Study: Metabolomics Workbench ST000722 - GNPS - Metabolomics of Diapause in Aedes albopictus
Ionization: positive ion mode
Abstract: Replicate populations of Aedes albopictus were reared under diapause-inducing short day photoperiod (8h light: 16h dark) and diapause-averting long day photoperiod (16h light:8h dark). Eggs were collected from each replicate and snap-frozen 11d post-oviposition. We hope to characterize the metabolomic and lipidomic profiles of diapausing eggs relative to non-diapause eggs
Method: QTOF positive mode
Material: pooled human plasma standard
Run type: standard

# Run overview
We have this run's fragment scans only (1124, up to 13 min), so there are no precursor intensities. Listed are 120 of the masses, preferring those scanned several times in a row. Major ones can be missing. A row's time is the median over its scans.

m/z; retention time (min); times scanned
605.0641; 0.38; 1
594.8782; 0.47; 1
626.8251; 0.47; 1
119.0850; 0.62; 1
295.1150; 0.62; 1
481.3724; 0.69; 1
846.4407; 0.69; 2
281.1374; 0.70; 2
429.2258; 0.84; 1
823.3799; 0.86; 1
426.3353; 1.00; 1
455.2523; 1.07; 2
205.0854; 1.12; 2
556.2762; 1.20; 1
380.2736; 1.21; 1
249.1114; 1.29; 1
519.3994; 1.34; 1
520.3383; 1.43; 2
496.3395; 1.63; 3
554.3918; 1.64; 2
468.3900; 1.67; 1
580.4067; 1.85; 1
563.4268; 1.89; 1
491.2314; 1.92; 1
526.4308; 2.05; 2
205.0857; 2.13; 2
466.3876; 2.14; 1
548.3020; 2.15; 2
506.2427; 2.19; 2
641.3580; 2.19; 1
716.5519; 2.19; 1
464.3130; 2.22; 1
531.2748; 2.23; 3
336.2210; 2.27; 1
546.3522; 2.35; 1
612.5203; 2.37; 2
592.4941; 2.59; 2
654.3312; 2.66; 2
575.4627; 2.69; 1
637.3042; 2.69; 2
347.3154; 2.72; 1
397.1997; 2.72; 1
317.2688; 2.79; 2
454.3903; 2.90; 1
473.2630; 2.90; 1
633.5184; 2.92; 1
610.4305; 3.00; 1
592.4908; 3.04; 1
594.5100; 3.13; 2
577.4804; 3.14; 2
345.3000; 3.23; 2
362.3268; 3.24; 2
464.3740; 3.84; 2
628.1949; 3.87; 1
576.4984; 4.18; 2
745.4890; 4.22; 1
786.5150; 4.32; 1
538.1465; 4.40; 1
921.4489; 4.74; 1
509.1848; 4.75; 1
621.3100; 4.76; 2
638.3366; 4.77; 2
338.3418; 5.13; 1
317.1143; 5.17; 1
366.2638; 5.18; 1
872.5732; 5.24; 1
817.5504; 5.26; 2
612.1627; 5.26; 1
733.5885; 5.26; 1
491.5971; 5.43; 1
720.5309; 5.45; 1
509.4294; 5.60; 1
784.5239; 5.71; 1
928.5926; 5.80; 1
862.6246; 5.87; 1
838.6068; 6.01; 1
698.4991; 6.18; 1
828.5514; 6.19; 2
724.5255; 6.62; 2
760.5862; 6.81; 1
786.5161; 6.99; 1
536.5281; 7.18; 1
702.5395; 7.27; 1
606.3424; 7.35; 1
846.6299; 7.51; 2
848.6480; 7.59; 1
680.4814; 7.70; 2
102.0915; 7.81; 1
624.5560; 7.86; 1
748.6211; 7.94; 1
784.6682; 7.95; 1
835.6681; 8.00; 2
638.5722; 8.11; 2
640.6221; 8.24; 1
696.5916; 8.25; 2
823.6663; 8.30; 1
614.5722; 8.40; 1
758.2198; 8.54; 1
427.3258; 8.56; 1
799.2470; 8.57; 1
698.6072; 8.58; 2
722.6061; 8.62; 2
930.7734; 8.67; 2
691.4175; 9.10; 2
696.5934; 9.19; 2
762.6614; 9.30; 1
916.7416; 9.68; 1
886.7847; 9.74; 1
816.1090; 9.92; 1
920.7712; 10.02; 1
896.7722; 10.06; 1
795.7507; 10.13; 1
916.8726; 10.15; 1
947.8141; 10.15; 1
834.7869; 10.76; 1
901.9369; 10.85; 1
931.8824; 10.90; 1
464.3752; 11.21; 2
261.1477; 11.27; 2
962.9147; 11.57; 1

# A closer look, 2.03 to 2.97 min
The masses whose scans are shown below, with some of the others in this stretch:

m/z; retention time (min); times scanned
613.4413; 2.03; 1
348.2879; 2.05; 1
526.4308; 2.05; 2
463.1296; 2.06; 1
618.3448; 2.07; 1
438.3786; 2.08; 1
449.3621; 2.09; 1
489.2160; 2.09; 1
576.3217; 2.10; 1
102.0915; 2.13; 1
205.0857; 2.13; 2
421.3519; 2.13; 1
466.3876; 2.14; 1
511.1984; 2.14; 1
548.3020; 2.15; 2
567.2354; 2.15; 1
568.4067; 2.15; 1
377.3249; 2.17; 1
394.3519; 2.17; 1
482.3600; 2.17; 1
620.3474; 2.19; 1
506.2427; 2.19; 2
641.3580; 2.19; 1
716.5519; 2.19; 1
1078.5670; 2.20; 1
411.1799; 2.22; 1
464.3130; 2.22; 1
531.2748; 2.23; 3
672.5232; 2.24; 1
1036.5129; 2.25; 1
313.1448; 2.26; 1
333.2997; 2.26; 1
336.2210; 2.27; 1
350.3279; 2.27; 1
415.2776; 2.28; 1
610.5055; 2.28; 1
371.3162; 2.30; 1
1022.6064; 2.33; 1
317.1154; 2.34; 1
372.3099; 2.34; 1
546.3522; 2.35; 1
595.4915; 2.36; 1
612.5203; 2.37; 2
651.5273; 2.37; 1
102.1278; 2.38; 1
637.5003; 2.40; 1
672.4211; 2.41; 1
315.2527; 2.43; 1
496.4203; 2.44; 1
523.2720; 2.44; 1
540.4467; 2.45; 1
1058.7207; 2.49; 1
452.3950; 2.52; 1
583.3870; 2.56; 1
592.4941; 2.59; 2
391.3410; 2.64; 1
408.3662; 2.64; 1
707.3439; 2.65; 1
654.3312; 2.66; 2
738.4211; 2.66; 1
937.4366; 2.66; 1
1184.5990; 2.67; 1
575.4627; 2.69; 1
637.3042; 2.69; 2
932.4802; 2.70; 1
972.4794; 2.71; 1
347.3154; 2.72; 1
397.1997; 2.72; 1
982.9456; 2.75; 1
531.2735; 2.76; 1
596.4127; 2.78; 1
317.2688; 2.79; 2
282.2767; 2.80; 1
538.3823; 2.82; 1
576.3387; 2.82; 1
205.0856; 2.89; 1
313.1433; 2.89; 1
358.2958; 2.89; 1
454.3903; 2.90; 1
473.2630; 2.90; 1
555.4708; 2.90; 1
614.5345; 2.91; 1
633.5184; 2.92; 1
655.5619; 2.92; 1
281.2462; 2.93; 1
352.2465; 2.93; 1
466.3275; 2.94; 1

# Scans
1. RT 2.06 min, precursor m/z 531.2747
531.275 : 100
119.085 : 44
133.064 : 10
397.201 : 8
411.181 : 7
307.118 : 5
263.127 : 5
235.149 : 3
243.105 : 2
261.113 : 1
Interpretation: Ion formula probably C33H39O6+. Another ion of the same compound would help confirm this.
Peak assignments: 119.085 C9H11+; 133.064 C9H9O+; 235.149 C18H19+; 263.127 C15H19O4+; 307.118 C16H19O6+; 397.201 C24H29O5+; 411.181 C24H27O6+; 531.275 C33H39O6+ (precursor)

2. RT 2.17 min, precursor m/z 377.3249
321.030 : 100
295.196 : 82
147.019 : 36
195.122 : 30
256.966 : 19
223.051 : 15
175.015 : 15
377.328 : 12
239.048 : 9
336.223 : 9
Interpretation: Ion formula probably C21H45O5+.

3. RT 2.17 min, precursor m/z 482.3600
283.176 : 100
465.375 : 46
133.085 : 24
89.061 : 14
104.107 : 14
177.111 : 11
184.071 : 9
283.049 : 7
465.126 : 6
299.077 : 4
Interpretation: Ion formula probably C24H53NO6P+.

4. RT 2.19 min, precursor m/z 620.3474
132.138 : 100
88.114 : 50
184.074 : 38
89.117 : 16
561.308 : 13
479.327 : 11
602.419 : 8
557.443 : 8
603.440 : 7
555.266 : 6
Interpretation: Mass differences fit C2H8NO4P to 479.327. By mass alone: 132.138 C7H18NO+.

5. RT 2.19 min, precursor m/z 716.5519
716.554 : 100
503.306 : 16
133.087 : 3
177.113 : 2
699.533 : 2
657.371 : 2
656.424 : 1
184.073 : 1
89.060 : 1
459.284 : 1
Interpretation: [M+NH4]+ of C36H74O12; a weak lead is CCCCCCCCCCCCCCOCCOCCOCCOCCOCCOCCOCCOCCOCCOCCOCCO or something close to it. Class: Organooxygen compounds. This scan alone may not settle the call.
Peak assignments: 89.060 C4H9O2+; 133.087 C6H13O3+; 177.113 C8H17O4+; 503.306 C22H47O12+; 716.554 C36H78NO12+ (precursor)

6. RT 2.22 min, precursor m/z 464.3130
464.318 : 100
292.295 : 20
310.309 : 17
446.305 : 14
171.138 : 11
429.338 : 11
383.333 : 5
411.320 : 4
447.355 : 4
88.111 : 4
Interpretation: By mass alone: 171.138 C10H19O2+, 88.111 C5H14N+.

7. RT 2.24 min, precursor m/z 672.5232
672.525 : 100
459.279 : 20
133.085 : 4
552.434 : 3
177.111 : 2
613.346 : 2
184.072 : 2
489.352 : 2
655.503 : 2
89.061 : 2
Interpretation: Ion C34H74NO11+, likely [M+NH4]+ of C34H70O11; structure open. Class: Organooxygen compounds.
Possible structures for C34H70O11 [M+NH4]+ (probability): CCCCCCCCCCCCCCOCCOCCOCCOCCOCCOCCOCCOCCOCCOCCO: 0.35; CCCCCCCCCCCCC(C)OCCOCCOCCOCCOCCOCCOCCOCCOCCOCCO (in silico): 0.05; something else: 0.60
Peak assignments: 89.061 C4H9O2+; 133.085 C6H13O3+; 459.279 C20H43O11+; 552.434 C33H60O6+•; 655.503 C34H71O11+; 672.525 C34H74NO11+ (precursor)

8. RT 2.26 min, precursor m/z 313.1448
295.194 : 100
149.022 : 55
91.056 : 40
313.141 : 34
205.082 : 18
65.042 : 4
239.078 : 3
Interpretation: Ion formula probably C19H21O4+. This scan alone may not settle the call.

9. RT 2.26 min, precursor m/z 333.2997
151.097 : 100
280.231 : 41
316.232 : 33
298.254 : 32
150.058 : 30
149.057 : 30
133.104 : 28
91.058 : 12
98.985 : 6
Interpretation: [M+H]+ of C19H40O4; a weak lead is 2-[2-(2-tridecoxyethoxy)ethoxy]ethanol, CCCCCCCCCCCCCOCCOCCOCCO or something close to it.

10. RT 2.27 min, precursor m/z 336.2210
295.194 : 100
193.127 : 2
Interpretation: Candidate ion formulas, none certain: C16H34NO4S+, score 0.42.

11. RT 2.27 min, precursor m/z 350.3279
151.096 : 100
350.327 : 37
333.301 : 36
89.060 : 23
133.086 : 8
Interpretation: Elutes with scan 9, and together they fit one molecule, C19H40O4, as [M+H]+ there and [M+NH4]+ here. [M+NH4]+ of C19H40O4; a weak lead is 2-[2-(2-tridecoxyethoxy)ethoxy]ethanol, CCCCCCCCCCCCCOCCOCCOCCO or something close to it. Class: Organooxygen compounds.
Peak assignments: 151.096 C6H15O4+; 333.301 C19H41O4+; 350.327 C19H44NO4+ (precursor)

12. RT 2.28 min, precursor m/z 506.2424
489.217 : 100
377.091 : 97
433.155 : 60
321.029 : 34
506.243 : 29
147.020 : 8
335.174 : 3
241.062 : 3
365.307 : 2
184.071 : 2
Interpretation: Ion C23H42NO7P2+, likely [M+NH4]+ of C23H38O7P2; structure open.
Possible structures for C23H38O7P2 [M+NH4]+ (probability): CC(C)(C)c1cc(C(C)(C)C)c(OP2OCC3(CO2)COP(=O)(O)OC3)c(C(C)(C)C)c1 (in silico): 0.18; something else: 0.82
Peak assignments: 147.020 C5H8O3P+; 321.029 C11H15O7P2+; 377.091 C15H23O7P2+; 433.155 C19H31O7P2+; 489.217 C23H39O7P2+; 506.243 C23H42NO7P2+ (precursor)

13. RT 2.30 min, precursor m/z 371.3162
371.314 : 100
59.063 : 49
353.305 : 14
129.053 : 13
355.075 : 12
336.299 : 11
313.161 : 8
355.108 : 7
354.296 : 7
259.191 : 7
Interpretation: Ion formula probably C22H43O4+.

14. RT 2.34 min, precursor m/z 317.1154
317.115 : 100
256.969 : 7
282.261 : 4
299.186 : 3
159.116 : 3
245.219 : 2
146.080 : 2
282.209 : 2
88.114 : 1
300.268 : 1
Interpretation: By mass alone: 159.116 C12H15+, 146.080 C6H12NO3+.

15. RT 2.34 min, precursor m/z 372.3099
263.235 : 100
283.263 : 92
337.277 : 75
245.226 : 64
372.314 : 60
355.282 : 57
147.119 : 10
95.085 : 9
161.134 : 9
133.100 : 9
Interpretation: Mass differences fit NH3 to 355.282. By mass alone: 95.085 C7H11+.

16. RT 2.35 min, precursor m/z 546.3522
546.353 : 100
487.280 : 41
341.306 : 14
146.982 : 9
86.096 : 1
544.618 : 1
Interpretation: Likely the lipid LPC 18:0 (C26H54NO7P, [M+Na]+).
Peak assignments: 146.982 C2H5NaO4P+; 341.306 C21H41O3+; 487.280 C23H45NaO7P+; 546.353 C26H54NNaO7P+ (precursor)

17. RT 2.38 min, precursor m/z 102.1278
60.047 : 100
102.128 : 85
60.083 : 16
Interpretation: Ion formula probably C6H16N+.

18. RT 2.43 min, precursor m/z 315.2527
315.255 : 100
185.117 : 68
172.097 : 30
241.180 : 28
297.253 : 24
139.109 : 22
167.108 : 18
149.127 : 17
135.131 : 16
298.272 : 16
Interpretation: [M+H]+ of C18H34O4; a weak lead is Dibutyl sebacate, CCCCOC(=O)CCCCCCCCC(=O)OCCCC or something close to it.

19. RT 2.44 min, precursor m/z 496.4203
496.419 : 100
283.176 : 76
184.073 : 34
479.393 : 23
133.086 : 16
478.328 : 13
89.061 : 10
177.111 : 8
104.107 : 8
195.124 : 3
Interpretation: Mass differences fit NH3 to 479.393. By mass alone: 104.107 C5H14NO+, 89.061 C4H9O2+.

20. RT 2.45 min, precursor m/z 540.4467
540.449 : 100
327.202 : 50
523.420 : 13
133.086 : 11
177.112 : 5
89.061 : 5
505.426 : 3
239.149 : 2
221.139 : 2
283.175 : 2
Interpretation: Ion C28H62NO8+, likely [M+NH4]+ of C28H58O8; structure open.
Possible structures for C28H58O8 [M+NH4]+ (probability): CCCCCCCCCCCCCCOCCOCCOCCOCCOCCOCCOCCO: 0.26; CCCCCCCCCCCCC(C)OCCOCCOCCOCCOCCOCCOCCO (in silico): 0.06; something else: 0.68
Peak assignments: 327.202 C14H31O8+; 523.420 C28H59O8+; 540.449 C28H62NO8+ (precursor)

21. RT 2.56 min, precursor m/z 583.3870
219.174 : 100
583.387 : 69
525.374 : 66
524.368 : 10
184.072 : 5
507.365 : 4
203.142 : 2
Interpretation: Ion formula probably C33H51N4O5+.
Possible structures for C33H47N3O5 [M+NH4]+ (probability): CC(C)(C)c1cc(Cn2c(=O)[nH]c(=O)n(Cc3cc(C(C)(C)C)c(O)c(C(C)(C)C)c3)c2=O)cc(C(C)(C)C)c1O: 0.46; something else: 0.54
Peak assignments: 219.174 C15H23O+; 583.387 C33H51N4O5+ (precursor)

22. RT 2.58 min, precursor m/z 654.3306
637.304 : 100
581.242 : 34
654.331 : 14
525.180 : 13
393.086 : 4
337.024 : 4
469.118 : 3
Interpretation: Tentatively CC(C)(C)c1ccc(OP2(=O)OCC3(CO2)COP(=O)(Oc2ccc(C(C)(C)C)cc2C(C)(C)C)OC3)c(C(C)(C)C)c1 (C33H50O8P2, [M+NH4]+).
Possible structures for C33H50O8P2 [M+NH4]+ (probability): CC(C)(C)c1ccc(OP2(=O)OCC3(CO2)COP(=O)(Oc2ccc(C(C)(C)C)cc2C(C)(C)C)OC3)c(C(C)(C)C)c1: 0.63; something else: 0.37
Peak assignments: 393.086 C15H23O8P2+; 525.180 C25H35O8P2+; 581.242 C29H43O8P2+; 637.304 C33H51O8P2+; 654.331 C33H54NO8P2+ (precursor)

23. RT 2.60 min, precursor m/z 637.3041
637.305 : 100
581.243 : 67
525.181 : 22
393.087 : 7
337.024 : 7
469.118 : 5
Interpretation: Elutes with scan 22, and the two masses fit one molecule, C33H50O8P2, as [M+NH4]+ there and [M+H]+ here. That would make the ion C33H51O8P2+.
Peak assignments: 393.087 C15H23O8P2+; 469.118 C21H27O8P2+; 525.181 C25H35O8P2+; 581.243 C29H43O8P2+; 637.305 C33H51O8P2+ (precursor)

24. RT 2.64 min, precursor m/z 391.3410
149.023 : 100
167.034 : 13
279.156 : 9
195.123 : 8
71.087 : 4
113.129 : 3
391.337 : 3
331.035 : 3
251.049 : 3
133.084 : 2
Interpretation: Composition C22H47O5+; not identified further. Another ion of the same compound would help confirm this.

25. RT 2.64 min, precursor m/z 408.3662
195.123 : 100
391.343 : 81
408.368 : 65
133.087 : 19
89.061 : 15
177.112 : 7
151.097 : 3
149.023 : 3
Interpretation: [M+NH4]+ of C22H46O5; a weak lead is 2-[2-[2-(2-tetradecoxyethoxy)ethoxy]ethoxy]ethanol, CCCCCCCCCCCCCCOCCOCCOCCOCCO or something close to it. Class: Organooxygen compounds.
Peak assignments: 195.123 C8H19O5+; 391.343 C22H47O5+; 408.368 C22H50NO5+ (precursor)

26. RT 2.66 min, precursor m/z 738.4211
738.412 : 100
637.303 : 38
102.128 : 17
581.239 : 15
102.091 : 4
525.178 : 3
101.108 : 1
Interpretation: By mass alone: 102.128 C6H16N+. Candidate ion formulas, none certain: C42H60NO10+, score 0.18.

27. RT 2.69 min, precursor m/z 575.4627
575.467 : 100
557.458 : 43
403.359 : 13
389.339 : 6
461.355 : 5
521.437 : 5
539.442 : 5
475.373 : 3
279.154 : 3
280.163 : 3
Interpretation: Ion formula probably C36H63O5+. Another ion of the same compound would help confirm this.
Peak assignments: 389.339 C26H45O2+; 403.359 C27H47O2+; 521.437 C36H57O2+; 539.442 C36H59O3+; 557.458 C36H61O4+; 575.467 C36H63O5+ (precursor)

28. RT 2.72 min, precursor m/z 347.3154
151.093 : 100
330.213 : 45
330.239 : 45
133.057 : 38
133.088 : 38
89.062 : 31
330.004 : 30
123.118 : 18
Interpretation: Ion formula probably C20H43O4+.

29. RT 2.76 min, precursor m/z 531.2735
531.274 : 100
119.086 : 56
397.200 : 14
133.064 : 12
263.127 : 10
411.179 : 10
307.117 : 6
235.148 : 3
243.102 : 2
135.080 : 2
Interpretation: Ion formula probably C33H39O6+. Another ion of the same compound would help confirm this.
Peak assignments: 119.086 C9H11+; 133.064 C9H9O+; 235.148 C18H19+; 243.102 C15H15O3+; 263.127 C15H19O4+; 307.117 C16H19O6+; 397.200 C24H29O5+; 411.179 C24H27O6+; 531.274 C33H39O6+ (precursor)

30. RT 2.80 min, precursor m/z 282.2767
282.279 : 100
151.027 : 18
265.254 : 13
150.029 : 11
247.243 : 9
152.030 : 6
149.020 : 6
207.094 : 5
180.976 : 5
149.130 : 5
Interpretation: Ion formula probably C18H36NO+.

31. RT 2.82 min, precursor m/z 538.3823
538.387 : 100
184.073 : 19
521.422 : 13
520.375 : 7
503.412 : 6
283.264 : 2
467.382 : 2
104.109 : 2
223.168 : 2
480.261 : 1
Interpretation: Tentatively the lipid LPC 19:0 (C27H56NO7P, [M+H]+).
Peak assignments: 184.073 C5H15NO4P+; 223.168 C14H23O2+; 283.264 C18H35O2+; 520.375 C27H55NO6P+; 538.387 C27H57NO7P+ (precursor)

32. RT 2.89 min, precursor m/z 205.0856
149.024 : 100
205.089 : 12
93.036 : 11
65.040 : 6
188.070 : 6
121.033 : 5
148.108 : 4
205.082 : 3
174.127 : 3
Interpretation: Composition C12H13O3+; not identified further. Class: Benzene and substituted derivatives. This scan alone may not settle the call.
Peak assignments: 65.040 C5H5+; 149.024 C8H5O3+

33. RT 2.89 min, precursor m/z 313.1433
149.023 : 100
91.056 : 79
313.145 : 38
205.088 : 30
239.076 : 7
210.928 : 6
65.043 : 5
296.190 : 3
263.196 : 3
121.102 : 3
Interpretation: Composition C19H21O4+; not identified further. This scan alone may not settle the call.

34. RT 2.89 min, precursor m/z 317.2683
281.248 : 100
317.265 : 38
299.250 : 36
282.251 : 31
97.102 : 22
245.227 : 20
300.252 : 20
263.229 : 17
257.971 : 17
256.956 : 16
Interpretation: Ion C18H37O4+, likely [M+H]+ of C18H36O4; structure open.

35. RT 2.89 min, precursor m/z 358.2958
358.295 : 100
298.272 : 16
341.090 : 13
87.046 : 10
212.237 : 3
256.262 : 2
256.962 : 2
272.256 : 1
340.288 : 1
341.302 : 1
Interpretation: Composition C20H40NO4+; not identified further.

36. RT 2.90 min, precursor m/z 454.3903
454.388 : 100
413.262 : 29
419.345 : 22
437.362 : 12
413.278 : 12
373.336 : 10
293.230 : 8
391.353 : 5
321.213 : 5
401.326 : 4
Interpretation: Mass differences fit NH3 to 437.362.

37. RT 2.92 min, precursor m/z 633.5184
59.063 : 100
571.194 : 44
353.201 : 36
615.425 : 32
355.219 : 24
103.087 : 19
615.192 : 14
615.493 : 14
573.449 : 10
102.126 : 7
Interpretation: Ion formula probably C38H69N2O5+. Another ion of the same compound would help confirm this.

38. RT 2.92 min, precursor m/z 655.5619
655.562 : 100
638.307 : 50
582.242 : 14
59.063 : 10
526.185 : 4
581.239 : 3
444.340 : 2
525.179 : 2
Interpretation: Composition C38H75N2O6+; not identified further. Another ion of the same compound would help confirm this.

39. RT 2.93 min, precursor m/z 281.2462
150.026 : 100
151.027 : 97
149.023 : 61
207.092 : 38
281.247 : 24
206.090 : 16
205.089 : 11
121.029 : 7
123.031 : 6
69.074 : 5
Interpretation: Ion formula probably C18H33O2+. Possibly formed in the source. Some main peaks are unassigned, so the spectrum may be mixed.

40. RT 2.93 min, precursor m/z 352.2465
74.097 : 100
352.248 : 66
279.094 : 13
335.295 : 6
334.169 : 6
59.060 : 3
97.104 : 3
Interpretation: By mass alone: 74.097 C4H12N+. Candidate ion formulas, none certain: C20H34NO4+, score 0.19.

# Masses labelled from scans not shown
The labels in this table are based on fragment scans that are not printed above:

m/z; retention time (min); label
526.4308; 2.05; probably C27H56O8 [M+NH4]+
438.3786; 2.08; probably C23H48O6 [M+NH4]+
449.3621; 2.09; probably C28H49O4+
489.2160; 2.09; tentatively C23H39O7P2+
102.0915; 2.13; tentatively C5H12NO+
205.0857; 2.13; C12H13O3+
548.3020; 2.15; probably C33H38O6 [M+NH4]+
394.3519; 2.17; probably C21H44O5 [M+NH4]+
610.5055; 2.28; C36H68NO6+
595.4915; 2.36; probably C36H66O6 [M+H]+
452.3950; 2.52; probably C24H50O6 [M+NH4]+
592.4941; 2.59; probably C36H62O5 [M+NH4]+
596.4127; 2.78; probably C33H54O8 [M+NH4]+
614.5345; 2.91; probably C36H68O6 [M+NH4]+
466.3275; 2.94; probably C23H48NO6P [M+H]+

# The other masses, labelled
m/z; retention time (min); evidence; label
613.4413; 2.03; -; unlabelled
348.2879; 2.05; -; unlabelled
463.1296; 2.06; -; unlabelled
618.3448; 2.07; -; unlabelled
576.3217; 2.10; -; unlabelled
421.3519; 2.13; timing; probably [M+H]+ of the molecule that gives 438.3786 (C23H48O6)
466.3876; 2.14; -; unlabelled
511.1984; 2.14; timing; probably [M+Na]+ of the molecule that gives 506.2427 (C23H38O7P2)
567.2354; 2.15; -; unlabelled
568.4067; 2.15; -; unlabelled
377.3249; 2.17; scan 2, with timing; probably [M+H]+ of the molecule that gives 394.3519 (C21H44O5)
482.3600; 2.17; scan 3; tentatively C24H53NO6P+
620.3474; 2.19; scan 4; unlabelled
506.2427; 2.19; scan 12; probably C23H38O7P2 [M+NH4]+
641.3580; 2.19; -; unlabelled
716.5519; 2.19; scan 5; tentatively CCCCCCCCCCCCCCOCCOCCOCCOCCOCCOCCOCCOCCOCCOCCOCCO or an isomer, C36H74O12 [M+NH4]+, usually a lab contaminant
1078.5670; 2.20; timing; probably [2M+NH4]+ of the molecule that gives 548.3020 (C33H38O6)
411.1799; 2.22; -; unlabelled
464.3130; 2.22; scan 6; unlabelled
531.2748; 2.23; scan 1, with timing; probably [M+H]+ of the molecule that gives 548.3020 (C33H38O6)
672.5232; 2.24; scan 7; probably C34H70O11 [M+NH4]+
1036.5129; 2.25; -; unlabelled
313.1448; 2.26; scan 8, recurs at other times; tentatively C19H21O4+ (perhaps background, or a peak's tail)
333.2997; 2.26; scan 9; tentatively 2-[2-(2-tridecoxyethoxy)ethoxy]ethanol or an isomer, C19H40O4 [M+H]+, usually a lab contaminant
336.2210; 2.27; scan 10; unlabelled
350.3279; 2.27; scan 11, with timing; probably [M+NH4]+ of the molecule that gives 333.2997 (tentatively 2-[2-(2-tridecoxyethoxy)ethoxy]ethanol or an isomer), usually a lab contaminant
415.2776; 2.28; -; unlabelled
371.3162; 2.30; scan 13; tentatively C22H43O4+
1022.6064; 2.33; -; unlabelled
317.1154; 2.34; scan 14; unlabelled
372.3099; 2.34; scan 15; unlabelled
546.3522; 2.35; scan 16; likely LPC 18:0, C26H54NO7P [M+Na]+
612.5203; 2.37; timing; probably [M+NH4]+ of the molecule that gives 595.4915 (C36H66O6)
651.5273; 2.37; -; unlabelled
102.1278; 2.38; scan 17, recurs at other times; tentatively C6H16N+ (perhaps background, or a peak's tail)
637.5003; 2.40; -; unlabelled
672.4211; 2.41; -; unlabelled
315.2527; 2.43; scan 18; tentatively Dibutyl sebacate or an isomer, C18H34O4 [M+H]+, usually a lab contaminant
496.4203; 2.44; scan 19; unlabelled
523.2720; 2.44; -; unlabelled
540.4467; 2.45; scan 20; probably C28H58O8 [M+NH4]+
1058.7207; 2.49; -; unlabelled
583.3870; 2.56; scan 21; tentatively C33H51N4O5+
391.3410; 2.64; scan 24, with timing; probably [M+H]+ of the molecule that gives 408.3662 (C22H46O5), usually a lab contaminant
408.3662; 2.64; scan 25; tentatively 2-[2-[2-(2-tetradecoxyethoxy)ethoxy]ethoxy]ethanol or an isomer, C22H46O5 [M+NH4]+, usually a lab contaminant
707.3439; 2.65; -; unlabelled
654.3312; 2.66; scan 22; tentatively CC(C)(C)c1ccc(OP2(=O)OCC3(CO2)COP(=O)(Oc2ccc(C(C)(C)C)cc2C(C)(C)C)OC3)c(C(C)(C)C)c1, C33H50O8P2 [M+NH4]+, usually a lab contaminant
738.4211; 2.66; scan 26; unlabelled
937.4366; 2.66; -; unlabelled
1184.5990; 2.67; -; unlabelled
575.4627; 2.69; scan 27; tentatively C36H63O5+
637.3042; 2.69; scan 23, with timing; probably [M+H]+ of the molecule that gives 654.3312 (C33H50O8P2), usually a lab contaminant
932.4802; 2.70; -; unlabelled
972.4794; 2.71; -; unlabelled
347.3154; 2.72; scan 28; tentatively C20H43O4+
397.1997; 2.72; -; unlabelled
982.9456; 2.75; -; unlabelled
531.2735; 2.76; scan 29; tentatively C33H39O6+
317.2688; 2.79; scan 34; probably C18H36O4 [M+H]+
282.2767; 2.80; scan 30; tentatively C18H36NO+
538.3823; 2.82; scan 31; tentatively LPC 19:0, C27H56NO7P [M+H]+
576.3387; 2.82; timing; probably [M+K]+ of the molecule that gives 538.3823 (tentatively LPC 19:0)
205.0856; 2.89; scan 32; probably C12H13O3+
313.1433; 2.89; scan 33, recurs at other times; probably C19H21O4+ (perhaps background, or a peak's tail)
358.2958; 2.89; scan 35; probably C20H40NO4+
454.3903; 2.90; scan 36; unlabelled
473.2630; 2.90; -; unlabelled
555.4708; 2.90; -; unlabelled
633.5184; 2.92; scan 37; tentatively C38H69N2O5+
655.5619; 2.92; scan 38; probably C38H75N2O6+
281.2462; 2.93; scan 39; tentatively C18H33O2+ (the spectrum may be mixed)
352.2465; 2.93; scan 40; unlabelled

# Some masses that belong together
- At 2.08 min, 2 masses probably come from one molecule, C23H48O6: 438.3786 [M+NH4]+ and 421.3519 [M+H]+.
- At 2.15 min, 3 masses probably come from one molecule, C33H38O6: 548.3020 [M+NH4]+, 531.2748 [M+H]+ and 1078.5670 [2M+NH4]+.
- At 2.17 min, 2 masses probably come from one molecule, C21H44O5: 394.3519 [M+NH4]+ and 377.3249 [M+H]+.
- At 2.19 min, 2 masses probably come from one molecule, C23H38O7P2: 506.2427 [M+NH4]+ and 511.1984 [M+Na]+.
- At 2.26 min, 2 masses probably come from one molecule, tentatively 2-[2-(2-tridecoxyethoxy)ethoxy]ethanol or an isomer (C19H40O4), usually a lab contaminant: 333.2997 [M+H]+ and 350.3279 [M+NH4]+.
- At 2.36 min, 2 masses probably come from one molecule, C36H66O6: 595.4915 [M+H]+ and 612.5203 [M+NH4]+.
- At 2.64 min, 2 masses probably come from one molecule, tentatively 2-[2-[2-(2-tetradecoxyethoxy)ethoxy]ethoxy]ethanol or an isomer (C22H46O5), usually a lab contaminant: 408.3662 [M+NH4]+ and 391.3410 [M+H]+.
- At 2.66 min, 2 masses probably come from one molecule, tentatively CC(C)(C)c1ccc(OP2(=O)OCC3(CO2)COP(=O)(Oc2ccc(C(C)(C)C)cc2C(C)(C)C)OC3)c(C(C)(C)C)c1 (C33H50O8P2), usually a lab contaminant: 654.3312 [M+NH4]+ and 637.3042 [M+H]+.
- At 2.82 min, 2 masses probably come from one molecule, tentatively LPC 19:0 (C27H56NO7P): 538.3823 [M+H]+ and 576.3387 [M+K]+.